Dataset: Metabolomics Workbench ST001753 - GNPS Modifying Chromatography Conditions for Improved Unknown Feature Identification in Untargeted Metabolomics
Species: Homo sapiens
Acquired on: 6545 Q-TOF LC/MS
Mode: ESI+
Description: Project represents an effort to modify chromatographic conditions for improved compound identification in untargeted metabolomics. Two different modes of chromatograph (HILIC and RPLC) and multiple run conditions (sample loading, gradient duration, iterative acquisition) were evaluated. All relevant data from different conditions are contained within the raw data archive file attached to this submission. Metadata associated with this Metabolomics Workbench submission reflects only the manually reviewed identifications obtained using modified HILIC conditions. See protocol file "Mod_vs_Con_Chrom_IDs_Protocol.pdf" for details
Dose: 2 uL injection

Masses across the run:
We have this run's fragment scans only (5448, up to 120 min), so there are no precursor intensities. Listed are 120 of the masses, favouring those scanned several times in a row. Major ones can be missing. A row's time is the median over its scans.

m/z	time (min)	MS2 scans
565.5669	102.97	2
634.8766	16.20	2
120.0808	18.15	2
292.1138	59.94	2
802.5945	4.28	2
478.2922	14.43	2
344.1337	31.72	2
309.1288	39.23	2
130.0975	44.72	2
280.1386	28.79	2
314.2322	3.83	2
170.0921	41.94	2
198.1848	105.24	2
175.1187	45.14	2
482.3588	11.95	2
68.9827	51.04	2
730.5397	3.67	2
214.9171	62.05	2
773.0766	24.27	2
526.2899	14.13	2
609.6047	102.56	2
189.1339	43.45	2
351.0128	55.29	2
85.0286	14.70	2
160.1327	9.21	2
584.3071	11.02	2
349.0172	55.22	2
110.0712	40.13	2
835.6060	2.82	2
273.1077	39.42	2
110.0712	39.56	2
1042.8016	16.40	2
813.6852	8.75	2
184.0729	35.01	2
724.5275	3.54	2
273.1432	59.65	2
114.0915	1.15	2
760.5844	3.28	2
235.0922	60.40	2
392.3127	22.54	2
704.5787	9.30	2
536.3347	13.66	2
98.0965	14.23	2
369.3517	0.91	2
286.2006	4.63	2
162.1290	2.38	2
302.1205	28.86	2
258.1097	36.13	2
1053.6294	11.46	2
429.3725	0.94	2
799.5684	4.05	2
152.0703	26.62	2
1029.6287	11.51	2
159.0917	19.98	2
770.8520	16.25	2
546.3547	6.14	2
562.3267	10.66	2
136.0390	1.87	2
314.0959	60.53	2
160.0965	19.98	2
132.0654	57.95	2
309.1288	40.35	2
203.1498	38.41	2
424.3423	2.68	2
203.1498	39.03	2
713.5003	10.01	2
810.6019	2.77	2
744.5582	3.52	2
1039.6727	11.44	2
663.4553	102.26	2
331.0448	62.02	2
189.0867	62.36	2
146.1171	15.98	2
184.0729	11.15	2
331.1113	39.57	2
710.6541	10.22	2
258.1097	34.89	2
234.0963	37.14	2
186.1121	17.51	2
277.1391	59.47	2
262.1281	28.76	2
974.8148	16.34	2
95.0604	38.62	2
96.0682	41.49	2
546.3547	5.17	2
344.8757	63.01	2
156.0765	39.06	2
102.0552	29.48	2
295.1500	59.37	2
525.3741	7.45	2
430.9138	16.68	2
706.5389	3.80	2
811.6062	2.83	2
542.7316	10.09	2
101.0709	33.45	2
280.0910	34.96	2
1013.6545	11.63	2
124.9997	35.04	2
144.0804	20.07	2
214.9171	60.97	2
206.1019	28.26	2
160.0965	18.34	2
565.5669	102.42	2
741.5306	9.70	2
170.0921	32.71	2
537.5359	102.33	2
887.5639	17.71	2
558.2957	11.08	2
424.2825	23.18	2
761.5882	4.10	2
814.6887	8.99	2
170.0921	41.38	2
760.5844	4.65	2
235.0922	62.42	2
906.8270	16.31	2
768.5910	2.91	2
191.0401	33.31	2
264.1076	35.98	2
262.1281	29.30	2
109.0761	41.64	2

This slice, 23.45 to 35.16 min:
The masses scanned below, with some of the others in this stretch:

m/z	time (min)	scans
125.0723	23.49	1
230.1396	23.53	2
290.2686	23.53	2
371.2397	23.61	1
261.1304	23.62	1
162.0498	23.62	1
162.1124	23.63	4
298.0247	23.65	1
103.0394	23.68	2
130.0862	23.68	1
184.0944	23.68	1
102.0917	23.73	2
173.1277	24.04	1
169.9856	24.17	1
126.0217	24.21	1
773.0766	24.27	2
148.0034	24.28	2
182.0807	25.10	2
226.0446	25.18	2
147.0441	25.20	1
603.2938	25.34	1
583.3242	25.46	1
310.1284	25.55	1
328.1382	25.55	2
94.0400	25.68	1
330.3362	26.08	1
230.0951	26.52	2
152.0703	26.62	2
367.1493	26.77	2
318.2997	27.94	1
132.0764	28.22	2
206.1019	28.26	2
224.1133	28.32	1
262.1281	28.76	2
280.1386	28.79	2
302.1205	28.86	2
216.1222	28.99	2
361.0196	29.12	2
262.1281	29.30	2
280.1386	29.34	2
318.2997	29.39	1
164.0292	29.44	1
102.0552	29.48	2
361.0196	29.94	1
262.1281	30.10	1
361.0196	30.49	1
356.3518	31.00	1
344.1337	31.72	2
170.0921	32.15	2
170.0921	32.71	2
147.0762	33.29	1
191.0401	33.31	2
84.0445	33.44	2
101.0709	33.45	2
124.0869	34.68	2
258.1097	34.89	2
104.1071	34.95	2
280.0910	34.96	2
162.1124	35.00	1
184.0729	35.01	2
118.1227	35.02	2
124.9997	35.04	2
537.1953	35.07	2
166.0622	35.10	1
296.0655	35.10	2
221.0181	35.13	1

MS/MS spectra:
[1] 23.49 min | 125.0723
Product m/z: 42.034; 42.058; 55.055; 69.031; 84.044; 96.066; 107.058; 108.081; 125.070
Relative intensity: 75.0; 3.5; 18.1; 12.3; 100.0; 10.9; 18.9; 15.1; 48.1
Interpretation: By mass alone: 84.044 C4H6NO+, 42.034 C2H4N+. Possible markers: 84.044 (glutamate or glutamine fragment). Formula: undetermined. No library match.

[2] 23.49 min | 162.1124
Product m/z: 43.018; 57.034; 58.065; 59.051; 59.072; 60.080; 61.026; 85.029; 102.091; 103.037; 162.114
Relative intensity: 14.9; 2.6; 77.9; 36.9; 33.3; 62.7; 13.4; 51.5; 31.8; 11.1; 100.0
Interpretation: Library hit: Carnitine; C7H16NO3; [M]+; OC(CC(=O)O)C[N+](C)(C)C. A positional isomer or stereoisomer could give the same spectrum.
Annotated peaks: 43.018 = C2H3O+ loss of C5H13NO2 | 57.034 = C3H5O+ loss of C4H11NO2 | 58.065 = C3H8N+ dimethyliminium | 60.080 = C3H10N+ protonated trimethylamine | 85.029 = C4H5O2+ acylcarnitine marker | 102.091 = C5H12NO+ loss of C2H4O2

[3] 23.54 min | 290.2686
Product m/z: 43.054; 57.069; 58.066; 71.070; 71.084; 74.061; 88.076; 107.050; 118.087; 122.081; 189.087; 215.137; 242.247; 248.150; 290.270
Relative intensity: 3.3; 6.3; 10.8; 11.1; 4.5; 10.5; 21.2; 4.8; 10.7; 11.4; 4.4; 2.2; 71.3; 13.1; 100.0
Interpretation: [M+H]+ of C16H35NO3; a weak lead is N,N-bis(2-hydroxyethyl)dodecan-1-amine oxide, CCCCCCCCCCCC[N+]([O-])(CCO)CCO or something close to it. (p = 0.50).
Annotated peaks: 43.054 = C3H7+ | 57.069 = C4H9+ | 58.066 = C3H8N+ | 74.061 = C3H8NO+ | 88.076 = C4H10NO+ | 122.081 = C4H12NO3+ loss of C12H24 | 242.247 = C15H32NO+ loss of CH4O2 | 290.270 = precursor
Candidates for C16H35NO3 [M+H]+, with the chance of each: 29% N,N-bis(2-hydroxyethyl)dodecan-1-amine oxide, CCCCCCCCCCCC[N+]([O-])(CCO)CCO | 71% other

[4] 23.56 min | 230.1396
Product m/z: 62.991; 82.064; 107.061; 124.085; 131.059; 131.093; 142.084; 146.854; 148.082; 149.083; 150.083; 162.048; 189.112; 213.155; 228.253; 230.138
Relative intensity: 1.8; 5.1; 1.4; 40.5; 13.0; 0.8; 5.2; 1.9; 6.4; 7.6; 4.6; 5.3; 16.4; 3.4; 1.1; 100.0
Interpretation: Ion formula C12H16N5+; adduct and structure open. This scan alone may not settle the call.

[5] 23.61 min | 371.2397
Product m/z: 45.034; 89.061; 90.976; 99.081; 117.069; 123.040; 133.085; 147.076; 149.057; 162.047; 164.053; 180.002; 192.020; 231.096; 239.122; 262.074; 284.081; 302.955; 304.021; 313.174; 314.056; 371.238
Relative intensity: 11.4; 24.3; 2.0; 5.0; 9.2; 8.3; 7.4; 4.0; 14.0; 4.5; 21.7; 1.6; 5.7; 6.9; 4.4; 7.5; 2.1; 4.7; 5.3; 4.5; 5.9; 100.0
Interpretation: By mass alone: 117.069 C9H9+, 99.081 C6H11O+. Formula: undetermined. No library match.

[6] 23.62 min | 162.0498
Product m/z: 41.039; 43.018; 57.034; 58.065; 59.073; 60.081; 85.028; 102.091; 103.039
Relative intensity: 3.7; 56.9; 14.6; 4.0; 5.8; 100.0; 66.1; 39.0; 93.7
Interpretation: Formula: undetermined. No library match.

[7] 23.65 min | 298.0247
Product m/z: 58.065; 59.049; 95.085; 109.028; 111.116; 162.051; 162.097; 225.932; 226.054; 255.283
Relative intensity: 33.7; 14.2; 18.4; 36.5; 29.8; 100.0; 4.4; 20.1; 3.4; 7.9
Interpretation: By mass alone: 95.085 C7H11+, 59.049 C3H7O+, 58.065 C3H8N+. Formula: undetermined. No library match.

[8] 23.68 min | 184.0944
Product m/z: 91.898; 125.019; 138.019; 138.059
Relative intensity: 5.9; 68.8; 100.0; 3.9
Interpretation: Ion formula C7H15NNaO3+; adduct and structure open. This scan alone may not settle the call. Much of the strong signal is not assigned to this ion.

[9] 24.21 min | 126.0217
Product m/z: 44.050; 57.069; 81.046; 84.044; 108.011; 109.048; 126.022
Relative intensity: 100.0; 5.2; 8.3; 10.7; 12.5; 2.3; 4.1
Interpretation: Likely Taurine, NCCS(=O)(=O)O or a close isomer (C2H7NO3S, [M+H]+). (p = 0.80). Likely class: Organic sulfonic acids and derivatives.
Annotated peaks: 44.050 = C2H6N+ loss of H2O3S | 108.011 = C2H6NO2S+ loss of H2O | 126.022 = precursor
Candidates for C2H7NO3S [M+H]+, with the chance of each: 40% Taurine, NCCS(=O)(=O)O | 60% other

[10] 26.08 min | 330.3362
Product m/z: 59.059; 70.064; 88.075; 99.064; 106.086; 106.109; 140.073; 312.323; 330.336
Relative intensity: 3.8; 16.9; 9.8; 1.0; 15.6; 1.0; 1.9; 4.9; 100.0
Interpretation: Ion formula C20H44NO2+; adduct and structure open. (p = 1.00)

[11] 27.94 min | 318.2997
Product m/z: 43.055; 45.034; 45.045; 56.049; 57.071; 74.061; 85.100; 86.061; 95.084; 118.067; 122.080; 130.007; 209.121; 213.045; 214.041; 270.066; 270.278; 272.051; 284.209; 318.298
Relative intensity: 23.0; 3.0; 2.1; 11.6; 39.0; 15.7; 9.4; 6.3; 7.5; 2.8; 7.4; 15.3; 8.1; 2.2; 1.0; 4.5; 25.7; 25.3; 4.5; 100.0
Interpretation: Ion formula C18H40NO3+; adduct and structure open.

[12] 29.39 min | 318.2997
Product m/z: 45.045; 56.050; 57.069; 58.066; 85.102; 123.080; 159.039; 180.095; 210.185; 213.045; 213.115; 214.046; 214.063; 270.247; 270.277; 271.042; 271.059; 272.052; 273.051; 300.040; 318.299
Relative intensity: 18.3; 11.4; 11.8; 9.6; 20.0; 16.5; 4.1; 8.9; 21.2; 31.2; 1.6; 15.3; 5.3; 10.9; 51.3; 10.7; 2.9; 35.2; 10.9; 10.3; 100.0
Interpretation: Ion formula probably C18H40NO3+. This spectrum alone may not be enough to confirm it.

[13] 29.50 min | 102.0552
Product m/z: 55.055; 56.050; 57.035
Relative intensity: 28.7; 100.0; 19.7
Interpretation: Ion formula C4H8NO2+; adduct and structure open. (p = 1.00).
Annotated peaks: 56.050 = C3H6N+ loss of CH2O2

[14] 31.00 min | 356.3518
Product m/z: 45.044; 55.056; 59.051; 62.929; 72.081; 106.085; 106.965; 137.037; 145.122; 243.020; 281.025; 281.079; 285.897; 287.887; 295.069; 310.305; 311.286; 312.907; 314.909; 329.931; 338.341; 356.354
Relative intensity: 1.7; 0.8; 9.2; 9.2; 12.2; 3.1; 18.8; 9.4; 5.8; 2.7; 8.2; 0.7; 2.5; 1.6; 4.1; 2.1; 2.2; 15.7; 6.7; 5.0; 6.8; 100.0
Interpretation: Ion formula probably C22H46NO2+.

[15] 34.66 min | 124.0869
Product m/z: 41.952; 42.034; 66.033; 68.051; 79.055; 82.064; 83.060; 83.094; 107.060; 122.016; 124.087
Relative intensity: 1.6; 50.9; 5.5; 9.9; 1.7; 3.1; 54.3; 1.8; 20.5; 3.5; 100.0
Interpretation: Ion formula C6H10N3+; adduct and structure open. (p = 1.00).
Annotated peaks: 42.034 = C2H4N+ loss of C4H6N2 | 66.033 = C4H4N+ loss of C2H6N2 | 82.064 = C5H8N+ loss of CH2N2 | 83.060 = C4H7N2+ loss of C2H3N | 107.060 = C6H7N2+ loss of NH3 | 124.087 = precursor

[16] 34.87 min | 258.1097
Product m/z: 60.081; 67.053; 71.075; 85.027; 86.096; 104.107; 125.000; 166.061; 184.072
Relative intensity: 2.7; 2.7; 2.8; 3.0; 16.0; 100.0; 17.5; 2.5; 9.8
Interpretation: [M+H]+ of Glycero-3-phosphocholine (C8H20NO6P); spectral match. C[N+](C)(C)CCOP(=O)([O-])OCC(O)CO.
Annotated peaks: 60.081 = C3H10N+ loss of C5H11O6P | 86.096 = C5H12N+ loss of C3H9O6P | 104.107 = C5H14NO+ loss of C3H7O5P | 125.000 = C2H6O4P+ loss of C6H15NO2 | 184.072 = C5H15NO4P+ loss of C3H6O2

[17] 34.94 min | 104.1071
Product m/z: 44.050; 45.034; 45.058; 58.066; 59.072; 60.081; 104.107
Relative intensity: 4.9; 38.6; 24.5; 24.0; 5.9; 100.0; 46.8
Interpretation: [M]+, C5H14NO, OCC[N+](C)(C)C, Choline [level 2].
Annotated peaks: 44.050 = C2H6N+ loss of C3H8O | 60.081 = C3H10N+ protonated trimethylamine | 104.107 = precursor

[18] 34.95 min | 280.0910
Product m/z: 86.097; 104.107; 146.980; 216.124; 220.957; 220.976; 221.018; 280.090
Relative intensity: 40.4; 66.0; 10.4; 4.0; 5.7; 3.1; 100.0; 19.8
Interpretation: Appears at about the same time as scan 16, and the two masses fit one molecule, C8H20NO6P, as [M+H]+ there and [M+Na]+ here. [M+Na]+ of C8H20NO6P: Glycero-3-phosphocholine, C[N+](C)(C)CCOP(=O)([O-])OCC(O)CO. (p = 0.97).
Annotated peaks: 86.097 = C5H12N+ loss of C3H8NaO6P | 104.107 = C5H14NO+ choline | 221.018 = C5H11NaO6P+ (*CCOP(=O)([O-])OCC(O)CO) | 280.090 = precursor
Candidates for C8H20NO6P [M+Na]+, with the chance of each: 97% Glycero-3-phosphocholine, C[N+](C)(C)CCOP(=O)([O-])OCC(O)CO | 3% other

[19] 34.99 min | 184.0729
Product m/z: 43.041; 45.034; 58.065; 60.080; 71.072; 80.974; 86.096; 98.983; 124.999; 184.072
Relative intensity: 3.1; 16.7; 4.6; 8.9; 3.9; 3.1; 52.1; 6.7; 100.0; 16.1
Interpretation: Ion formula C5H15NO4P+; adduct and structure open. (p = 1.00).
Annotated peaks: 45.034 = C2H5O+ loss of C3H10NO3P | 58.065 = C3H8N+ loss of C2H7O4P | 60.080 = C3H10N+ loss of C2H5O4P | 86.096 = C5H12N+ loss of H3PO4 | 98.983 = H4O4P+ loss of C5H11N | 124.999 = C2H6O4P+ loss of C3H9N | 184.072 = precursor

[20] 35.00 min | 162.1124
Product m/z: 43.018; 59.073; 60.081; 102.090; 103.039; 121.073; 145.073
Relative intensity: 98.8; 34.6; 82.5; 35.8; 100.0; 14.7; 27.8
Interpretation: Likely formula C7H16NO3 ([M]+, ion C7H16NO3+). (p = 0.94).
Annotated peaks: 43.018 = C2H3O+ loss of C5H13NO2 | 60.081 = C3H10N+ loss of C4H6O3 | 102.090 = C5H12NO+ loss of C2H4O2 | 103.039 = C4H7O3+ loss of C3H9N
Candidates for C7H16NO3 [M]+, with the chance of each: 16% Carnitine, C[N+](C)(C)CC(O)CC(=O)O | 8% CC(=O)OC(O)C[N+](C)(C)C (in silico) | 76% other

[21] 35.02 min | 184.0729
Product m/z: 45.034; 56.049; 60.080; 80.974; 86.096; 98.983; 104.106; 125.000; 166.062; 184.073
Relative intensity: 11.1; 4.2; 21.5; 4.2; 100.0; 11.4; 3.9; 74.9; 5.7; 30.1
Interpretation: Ion formula C5H15NO4P+; adduct and structure open. (p = 1.00).
Annotated peaks: 45.034 = C2H5O+ loss of C3H10NO3P | 56.049 = C3H6N+ | 60.080 = C3H10N+ loss of C2H5O4P | 80.974 = H2O3P+ loss of C5H13NO | 86.096 = C5H12N+ loss of H3PO4 | 98.983 = H4O4P+ loss of C5H11N | 125.000 = C2H6O4P+ loss of C3H9N | 166.062 = C5H13NO3P+ loss of H2O | 184.073 = precursor

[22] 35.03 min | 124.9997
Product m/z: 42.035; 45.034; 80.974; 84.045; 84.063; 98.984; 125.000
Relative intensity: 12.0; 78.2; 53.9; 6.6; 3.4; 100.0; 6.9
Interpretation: Ion formula C2H6O4P+; adduct and structure open. Possibly formed in the source. (p = 0.99).
Annotated peaks: 45.034 = C2H5O+ loss of HPO3 | 80.974 = H2O3P+ loss of C2H4O | 98.984 = H4O4P+ loss of C2H2 | 125.000 = precursor

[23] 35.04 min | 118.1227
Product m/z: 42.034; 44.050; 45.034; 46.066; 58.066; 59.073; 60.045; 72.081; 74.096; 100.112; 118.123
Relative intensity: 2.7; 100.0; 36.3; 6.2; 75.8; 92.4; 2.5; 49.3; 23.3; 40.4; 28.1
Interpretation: [M+H]+ of C6H15NO, probably N,N-Diethylethanolamine, CCN(CC)CCO. (p = 0.80). Likely class: Organonitrogen compounds.
Annotated peaks: 44.050 = C2H6N+ loss of C4H10O | 45.034 = C2H5O+ loss of C4H11N | 46.066 = C2H8N+ loss of C4H8O | 58.066 = C3H8N+ loss of C3H8O | 72.081 = C4H10N+ loss of C2H6O | 74.096 = C4H12N+ loss of C2H4O | 100.112 = C6H14N+ loss of H2O | 118.123 = precursor
Candidates for C6H15NO [M+H]+, with the chance of each: 80% N,N-Diethylethanolamine, CCN(CC)CCO | 20% other

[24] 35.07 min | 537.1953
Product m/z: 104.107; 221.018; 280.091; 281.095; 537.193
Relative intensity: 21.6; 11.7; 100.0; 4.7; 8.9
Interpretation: Ion formula C16H40N2NaO12P2+; adduct and structure open. (p = 0.97).
Annotated peaks: 104.107 = C5H14NO+ | 280.091 = C8H20NNaO6P+ | 537.193 = precursor

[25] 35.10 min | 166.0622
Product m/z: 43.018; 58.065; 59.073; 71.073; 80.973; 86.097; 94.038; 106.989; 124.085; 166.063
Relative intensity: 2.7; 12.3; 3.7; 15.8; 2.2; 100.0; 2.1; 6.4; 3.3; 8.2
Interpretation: Ion formula probably C5H13NO3P+. Another ion of the same compound would help confirm this. (p = 0.77).
Annotated peaks: 58.065 = C3H8N+ loss of C2H5O3P | 86.097 = C5H12N+ loss of HPO3 | 106.989 = C2H4O3P+ loss of C3H9N | 166.063 = precursor

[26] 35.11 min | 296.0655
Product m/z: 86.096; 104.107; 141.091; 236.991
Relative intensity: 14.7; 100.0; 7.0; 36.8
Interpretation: [M+K]+ of C8H20NO6P: Glycero-3-phosphocholine, C[N+](C)(C)CCOP(=O)([O-])OCC(O)CO. (p = 0.95). Likely class: Glycerophospholipids.
Annotated peaks: 86.096 = C5H12N+ | 104.107 = C5H14NO+ choline | 141.091 = C8H13O2+ | 236.991 = C5H11KO6P+ (*CCOP(=O)([O-])OCC(O)CO)
Candidates for C8H20NO6P [M+K]+, with the chance of each: 95% Glycero-3-phosphocholine, C[N+](C)(C)CCOP(=O)([O-])OCC(O)CO | 5% other

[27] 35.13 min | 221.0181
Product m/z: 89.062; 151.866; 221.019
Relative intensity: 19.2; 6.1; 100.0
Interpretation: Ion formula probably C5H11NaO6P+. Possibly formed in the source.

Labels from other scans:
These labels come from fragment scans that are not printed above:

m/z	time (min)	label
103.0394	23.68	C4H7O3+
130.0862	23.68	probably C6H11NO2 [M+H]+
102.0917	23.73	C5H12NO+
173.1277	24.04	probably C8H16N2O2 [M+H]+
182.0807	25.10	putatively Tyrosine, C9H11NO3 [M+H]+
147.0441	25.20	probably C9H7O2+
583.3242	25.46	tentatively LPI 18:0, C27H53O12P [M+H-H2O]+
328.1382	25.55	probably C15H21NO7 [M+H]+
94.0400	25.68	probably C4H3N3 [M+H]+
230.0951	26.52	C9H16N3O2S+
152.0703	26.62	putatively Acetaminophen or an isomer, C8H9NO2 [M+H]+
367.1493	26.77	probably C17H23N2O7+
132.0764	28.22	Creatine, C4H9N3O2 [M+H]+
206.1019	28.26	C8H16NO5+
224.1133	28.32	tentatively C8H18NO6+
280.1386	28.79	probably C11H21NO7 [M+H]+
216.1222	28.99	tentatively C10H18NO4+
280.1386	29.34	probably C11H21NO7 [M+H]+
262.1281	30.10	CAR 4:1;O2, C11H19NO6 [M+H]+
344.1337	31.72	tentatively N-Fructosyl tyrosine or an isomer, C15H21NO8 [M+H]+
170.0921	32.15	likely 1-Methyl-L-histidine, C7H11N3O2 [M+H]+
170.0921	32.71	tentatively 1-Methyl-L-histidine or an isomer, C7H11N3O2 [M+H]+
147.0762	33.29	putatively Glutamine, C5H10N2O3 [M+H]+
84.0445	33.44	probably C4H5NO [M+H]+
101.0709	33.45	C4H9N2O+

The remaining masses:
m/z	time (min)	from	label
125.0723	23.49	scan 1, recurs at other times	unlabelled (perhaps background, or a peak's tail)
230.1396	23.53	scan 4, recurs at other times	probably C12H16N5+ (perhaps background, or a peak's tail)
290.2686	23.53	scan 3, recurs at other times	tentatively N,N-bis(2-hydroxyethyl)dodecan-1-amine oxide or an isomer, C16H35NO3 [M+H]+, usually a lab contaminant (perhaps background, or a peak's tail)
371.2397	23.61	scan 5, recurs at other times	unlabelled (perhaps background, or a peak's tail)
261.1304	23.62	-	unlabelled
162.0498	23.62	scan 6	unlabelled
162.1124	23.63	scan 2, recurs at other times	putatively Carnitine, C7H16NO3 [M]+ (perhaps background, or a peak's tail)
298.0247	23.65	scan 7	unlabelled
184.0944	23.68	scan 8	probably C7H15NNaO3+ (the spectrum may be mixed)
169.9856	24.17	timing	probably [M+2Na-H]+ of the molecule that gives 126.0217 (likely Taurine or an isomer)
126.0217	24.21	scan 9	likely Taurine or an isomer, C2H7NO3S [M+H]+
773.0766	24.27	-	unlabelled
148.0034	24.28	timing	probably [M+Na]+ of the molecule that gives 126.0217 (likely Taurine or an isomer)
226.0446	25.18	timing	probably [M+2Na-H]+ of the molecule that gives 182.0807 (putatively Tyrosine)
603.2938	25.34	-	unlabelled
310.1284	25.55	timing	probably [M+H-H2O]+ of the molecule that gives 328.1382 (C15H21NO7)
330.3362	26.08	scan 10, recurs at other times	C20H44NO2+ (perhaps background, or a peak's tail)
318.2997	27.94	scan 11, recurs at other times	probably C18H40NO3+ (perhaps background, or a peak's tail)
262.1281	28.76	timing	probably [M+H-H2O]+ of the molecule that gives 280.1386 (C11H21NO7)
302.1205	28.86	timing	probably [M+Na]+ of the molecule that gives 280.1386 (C11H21NO7)
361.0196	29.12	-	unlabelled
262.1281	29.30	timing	probably [M+H-H2O]+ of the molecule that gives 280.1386 (C11H21NO7)
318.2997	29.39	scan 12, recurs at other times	tentatively C18H40NO3+ (perhaps background, or a peak's tail)
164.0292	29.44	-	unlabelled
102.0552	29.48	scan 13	C4H8NO2+
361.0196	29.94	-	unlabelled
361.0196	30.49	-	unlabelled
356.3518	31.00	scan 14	tentatively C22H46NO2+
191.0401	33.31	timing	probably [M+2Na-H]+ of the molecule that gives 147.0762 (putatively Glutamine)
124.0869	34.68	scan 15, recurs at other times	C6H10N3+ (perhaps background, or a peak's tail)
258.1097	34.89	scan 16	putatively Glycero-3-phosphocholine, C8H20NO6P [M+H]+
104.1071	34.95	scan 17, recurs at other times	putatively Choline, C5H14NO [M]+ (perhaps background, or a peak's tail)
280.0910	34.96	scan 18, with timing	probably [M+Na]+ of the molecule that gives 258.1097 (putatively Glycero-3-phosphocholine)
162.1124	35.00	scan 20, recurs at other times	probably C7H16NO3 [M]+ (perhaps background, or a peak's tail)
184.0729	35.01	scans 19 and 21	C5H15NO4P+
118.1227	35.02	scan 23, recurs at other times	likely N,N-Diethylethanolamine, C6H15NO [M+H]+, usually a lab contaminant (perhaps background, or a peak's tail)
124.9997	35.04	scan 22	C2H6O4P+
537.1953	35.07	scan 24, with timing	probably [2M+Na]+ of the molecule that gives 296.0655 (Glycero-3-phosphocholine)
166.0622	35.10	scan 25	tentatively C5H13NO3P+
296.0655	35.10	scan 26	Glycero-3-phosphocholine, C8H20NO6P [M+K]+
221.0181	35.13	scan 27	tentatively C5H11NaO6P+

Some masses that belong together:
- At 24.21 min, 3 masses probably come from one molecule, likely Taurine or an isomer (C2H7NO3S): 126.0217 [M+H]+, 148.0034 [M+Na]+ and 169.9856 [M+2Na-H]+.
- At 25.10 min, 2 masses probably come from one molecule, putatively Tyrosine (C9H11NO3): 182.0807 [M+H]+ and 226.0446 [M+2Na-H]+.
- At 25.55 min, 2 masses probably come from one molecule, C15H21NO7: 328.1382 [M+H]+ and 310.1284 [M+H-H2O]+.
- At 28.79 min, 3 masses probably come from one molecule, C11H21NO7: 280.1386 [M+H]+, 302.1205 [M+Na]+ and 262.1281 [M+H-H2O]+.
- At 29.34 min, 2 masses probably come from one molecule, C11H21NO7: 280.1386 [M+H]+ and 262.1281 [M+H-H2O]+.
- At 33.29 min, 2 masses probably come from one molecule, putatively Glutamine (C5H10N2O3): 147.0762 [M+H]+ and 191.0401 [M+2Na-H]+.
- At 34.89 min, 2 masses probably come from one molecule, putatively Glycero-3-phosphocholine (C8H20NO6P): 258.1097 [M+H]+ and 280.0910 [M+Na]+.
- At 35.10 min, 2 masses probably come from one molecule, Glycero-3-phosphocholine (C8H20NO6P): 296.0655 [M+K]+ and 537.1953 [2M+Na]+.